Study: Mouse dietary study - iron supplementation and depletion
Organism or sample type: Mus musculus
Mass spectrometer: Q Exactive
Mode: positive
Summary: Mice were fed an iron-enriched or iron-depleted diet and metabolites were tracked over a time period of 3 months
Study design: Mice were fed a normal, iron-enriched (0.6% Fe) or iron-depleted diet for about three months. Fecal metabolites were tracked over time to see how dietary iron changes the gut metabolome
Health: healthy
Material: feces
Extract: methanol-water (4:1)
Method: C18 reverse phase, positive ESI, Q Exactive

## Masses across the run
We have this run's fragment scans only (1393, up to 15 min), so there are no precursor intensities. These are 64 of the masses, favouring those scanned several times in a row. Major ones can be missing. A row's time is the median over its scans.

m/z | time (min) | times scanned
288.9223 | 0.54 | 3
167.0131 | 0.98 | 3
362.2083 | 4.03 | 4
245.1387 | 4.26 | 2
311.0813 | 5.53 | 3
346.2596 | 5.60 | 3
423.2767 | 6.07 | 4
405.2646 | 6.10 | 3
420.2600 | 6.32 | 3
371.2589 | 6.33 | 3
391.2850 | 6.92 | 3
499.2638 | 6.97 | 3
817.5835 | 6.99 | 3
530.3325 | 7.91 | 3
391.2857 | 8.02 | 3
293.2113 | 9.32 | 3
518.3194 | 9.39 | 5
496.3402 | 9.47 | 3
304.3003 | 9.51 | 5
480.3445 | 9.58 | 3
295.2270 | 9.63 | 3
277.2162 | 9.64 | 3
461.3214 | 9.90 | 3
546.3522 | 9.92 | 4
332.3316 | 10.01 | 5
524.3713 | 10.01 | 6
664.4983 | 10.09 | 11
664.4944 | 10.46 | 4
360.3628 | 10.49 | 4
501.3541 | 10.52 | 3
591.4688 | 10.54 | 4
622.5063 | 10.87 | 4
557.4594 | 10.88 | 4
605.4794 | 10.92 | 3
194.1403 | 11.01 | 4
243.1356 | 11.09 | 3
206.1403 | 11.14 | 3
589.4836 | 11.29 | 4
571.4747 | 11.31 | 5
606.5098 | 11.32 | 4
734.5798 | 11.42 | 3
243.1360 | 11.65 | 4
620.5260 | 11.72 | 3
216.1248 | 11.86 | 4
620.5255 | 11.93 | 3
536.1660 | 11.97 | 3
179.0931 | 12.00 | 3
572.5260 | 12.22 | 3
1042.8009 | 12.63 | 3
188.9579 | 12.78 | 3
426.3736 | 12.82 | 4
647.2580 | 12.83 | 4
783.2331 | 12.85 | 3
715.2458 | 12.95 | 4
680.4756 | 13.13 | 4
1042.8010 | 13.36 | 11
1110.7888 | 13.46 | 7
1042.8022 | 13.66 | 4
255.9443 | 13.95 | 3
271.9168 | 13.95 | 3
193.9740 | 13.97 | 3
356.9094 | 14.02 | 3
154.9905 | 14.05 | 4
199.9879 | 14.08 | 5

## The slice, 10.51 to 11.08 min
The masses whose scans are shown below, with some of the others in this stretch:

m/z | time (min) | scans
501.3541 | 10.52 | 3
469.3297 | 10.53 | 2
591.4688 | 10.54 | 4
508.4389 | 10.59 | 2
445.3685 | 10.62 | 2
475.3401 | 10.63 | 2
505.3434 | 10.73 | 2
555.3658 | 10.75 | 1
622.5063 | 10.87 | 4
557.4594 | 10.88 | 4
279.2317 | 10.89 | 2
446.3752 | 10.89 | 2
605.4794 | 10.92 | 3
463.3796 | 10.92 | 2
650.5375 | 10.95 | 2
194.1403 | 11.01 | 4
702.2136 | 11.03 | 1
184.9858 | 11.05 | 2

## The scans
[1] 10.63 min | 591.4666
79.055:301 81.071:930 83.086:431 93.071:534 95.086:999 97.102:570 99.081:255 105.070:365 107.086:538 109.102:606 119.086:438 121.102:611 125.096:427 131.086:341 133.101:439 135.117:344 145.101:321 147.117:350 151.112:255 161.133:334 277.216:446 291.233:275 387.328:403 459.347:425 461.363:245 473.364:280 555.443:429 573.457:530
Precursor loses H2O to 573.457. Small ions: 161.133 C12H17+, 147.117 C11H15+, 145.101 C11H13+, 135.117 C10H15+, 133.101 C10H13+, 131.086 C10H11+, 125.096 C8H13O+, 121.102 C9H13+, 119.086 C9H11+, 109.102 C8H13+, 107.086 C8H11+, 105.070 C8H9+, 99.081 C6H11O+, 97.102 C7H13+, 95.086 C7H11+, 93.071 C7H9+, 83.086 C6H11+, 81.071 C6H9+, 79.055 C6H7+.

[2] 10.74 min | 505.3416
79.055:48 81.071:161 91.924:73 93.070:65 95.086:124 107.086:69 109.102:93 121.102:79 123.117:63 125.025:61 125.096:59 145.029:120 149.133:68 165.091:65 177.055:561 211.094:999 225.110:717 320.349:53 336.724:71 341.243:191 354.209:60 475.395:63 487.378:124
Small ions: 149.133 C11H17+, 123.117 C9H15+, 121.102 C9H13+, 109.102 C8H13+, 107.086 C8H11+, 95.086 C7H11+, 93.070 C7H9+, 81.071 C6H9+.

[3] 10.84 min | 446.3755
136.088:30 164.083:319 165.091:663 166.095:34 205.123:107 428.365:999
Precursor loses H2O to 428.365. Ranked ion formulas (unconfirmed): C27H48N3O2+ 0.84. The first would be C27H47N3O2 as [M+H]+. If C27H48N3O2+: assigned product ions: 428.365 C27H46N3O+, 205.123 C13H17O2+, 165.091 C10H13O2+.

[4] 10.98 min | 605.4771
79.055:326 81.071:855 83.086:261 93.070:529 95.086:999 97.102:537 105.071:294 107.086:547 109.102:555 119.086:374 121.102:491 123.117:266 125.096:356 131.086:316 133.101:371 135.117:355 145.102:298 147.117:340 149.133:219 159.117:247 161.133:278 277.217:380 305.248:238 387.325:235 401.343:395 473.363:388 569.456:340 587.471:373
Ion formula probably C37H65O6+.
Assigned peaks: 79.055 = C6H7+; 81.071 = C6H9+; 83.086 = C6H11+; 93.070 = C7H9+; 95.086 = C7H11+; 97.102 = C7H13+; 105.071 = C8H9+; 107.086 = C8H11+; 109.102 = C8H13+; 119.086 = C9H11+; 121.102 = C9H13+; 123.117 = C9H15+; 125.096 = C8H13O+; 131.086 = C10H11+; 133.101 = C10H13+; 135.117 = C10H15+; 145.102 = C11H13+; 147.117 = C11H15+; 149.133 = C11H17+; 159.117 = C12H15+; 161.133 = C12H17+; 277.217 = C18H29O2+; 305.248 = C20H33O2+; 387.325 = C26H43O2+; 401.343 = C27H45O2+; 473.363 = C30H49O4+; 587.471 = C37H63O5+

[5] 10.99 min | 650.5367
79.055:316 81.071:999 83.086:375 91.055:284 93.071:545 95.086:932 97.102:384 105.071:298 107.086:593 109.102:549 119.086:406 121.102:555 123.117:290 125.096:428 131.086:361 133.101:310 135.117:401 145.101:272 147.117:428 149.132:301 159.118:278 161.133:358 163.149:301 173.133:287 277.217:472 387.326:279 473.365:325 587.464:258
Ion formula probably C39H72NO6+.
Assigned peaks: 79.055 = C6H7+; 81.071 = C6H9+; 83.086 = C6H11+; 91.055 = C7H7+; 93.071 = C7H9+; 95.086 = C7H11+; 97.102 = C7H13+; 105.071 = C8H9+; 107.086 = C8H11+; 109.102 = C8H13+; 119.086 = C9H11+; 121.102 = C9H13+; 123.117 = C9H15+; 125.096 = C8H13O+; 131.086 = C10H11+; 133.101 = C10H13+; 135.117 = C10H15+; 145.101 = C11H13+; 147.117 = C11H15+; 149.132 = C11H17+; 159.118 = C12H15+; 161.133 = C12H17+; 163.149 = C12H19+; 173.133 = C13H17+; 277.217 = C18H29O2+; 387.326 = C26H43O2+

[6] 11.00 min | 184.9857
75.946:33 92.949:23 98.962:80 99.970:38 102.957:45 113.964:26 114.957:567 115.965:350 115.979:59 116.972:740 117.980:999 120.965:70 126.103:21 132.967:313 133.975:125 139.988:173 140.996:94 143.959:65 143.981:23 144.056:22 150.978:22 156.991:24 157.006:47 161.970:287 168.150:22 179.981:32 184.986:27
Likely inorganic or metal-containing ion. Confidence 0.80.

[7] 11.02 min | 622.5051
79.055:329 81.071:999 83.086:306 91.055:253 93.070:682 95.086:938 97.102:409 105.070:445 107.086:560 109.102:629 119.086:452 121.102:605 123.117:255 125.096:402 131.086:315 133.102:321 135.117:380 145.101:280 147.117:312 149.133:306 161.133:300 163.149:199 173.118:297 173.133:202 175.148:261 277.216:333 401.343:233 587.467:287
Ion formula probably C37H68NO6+. Confidence 0.53.
Structure candidates for C37H64O6 [M+NH4]+, most likely first: CCCCCC1OC1CC=CCCCCCCCC(=O)OCOC(=O)CCCCCCCC=CCC1OC1CCCCC 0.10; CCCCCCCCCCC(O)C1CCC(C2CCC(C3CCC(CCCCCCCCCC4=CC(C)OC4=O)O3)O2)O1 0.04; Chamuvarinin, CCCCCCC1CCCC(C2CCC(C3CCC(C(O)CCCCCCCCCCCCC4=CC(C)OC4=O)O3)O2)O1 0.04; CCCCCCCCCCC(O)C1CCC(C2CCC(C(O)CCCCCCCCCC=CCC3=CC(C)OC3=O)O2)O1 0.04; CCCCCCCCCCCCC(O)C1CCC(C2CCC(CC=CCCCCCCC(O)CC3=CC(C)OC3=O)O2)O1 0.03; something else 0.75
Assigned peaks: 79.055 = C6H7+; 81.071 = C6H9+; 83.086 = C6H11+; 91.055 = C7H7+; 93.070 = C7H9+; 95.086 = C7H11+; 97.102 = C7H13+; 105.070 = C8H9+; 107.086 = C8H11+; 109.102 = C8H13+; 119.086 = C9H11+; 121.102 = C9H13+; 123.117 = C9H15+; 125.096 = C8H13O+; 131.086 = C10H11+; 133.102 = C10H13+; 135.117 = C10H15+; 145.101 = C11H13+; 147.117 = C11H15+; 149.133 = C11H17+; 161.133 = C12H17+; 163.149 = C12H19+; 173.118 = C9H17O3+; 173.133 = C13H17+; 175.148 = C13H19+; 277.216 = C18H29O2+; 401.343 = C27H45O2+; 587.467 = C37H63O5+

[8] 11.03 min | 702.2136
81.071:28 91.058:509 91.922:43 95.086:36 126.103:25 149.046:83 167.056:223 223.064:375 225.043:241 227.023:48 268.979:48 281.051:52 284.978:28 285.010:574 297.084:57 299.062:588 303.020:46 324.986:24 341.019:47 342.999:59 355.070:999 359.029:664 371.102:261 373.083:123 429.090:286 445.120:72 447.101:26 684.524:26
Likely siloxane background ion. Confidence 0.95.

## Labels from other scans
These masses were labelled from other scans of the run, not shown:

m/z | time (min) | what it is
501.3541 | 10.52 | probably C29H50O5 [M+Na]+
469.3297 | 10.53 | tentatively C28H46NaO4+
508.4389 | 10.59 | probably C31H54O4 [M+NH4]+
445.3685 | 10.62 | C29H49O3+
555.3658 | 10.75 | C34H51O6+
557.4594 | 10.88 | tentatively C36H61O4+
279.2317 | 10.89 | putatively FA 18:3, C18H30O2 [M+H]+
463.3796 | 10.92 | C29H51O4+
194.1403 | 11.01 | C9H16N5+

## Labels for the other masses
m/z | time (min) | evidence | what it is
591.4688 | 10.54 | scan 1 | unassigned
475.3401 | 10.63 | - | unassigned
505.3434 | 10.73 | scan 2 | unassigned
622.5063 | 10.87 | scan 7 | tentatively C37H68NO6+
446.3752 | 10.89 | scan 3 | unassigned
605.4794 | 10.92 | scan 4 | tentatively C37H65O6+
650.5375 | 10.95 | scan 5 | tentatively C39H72NO6+
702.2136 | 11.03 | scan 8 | probably a siloxane background ion
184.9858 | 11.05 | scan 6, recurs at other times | probably an inorganic or metal-containing ion (perhaps background, or a peak's tail)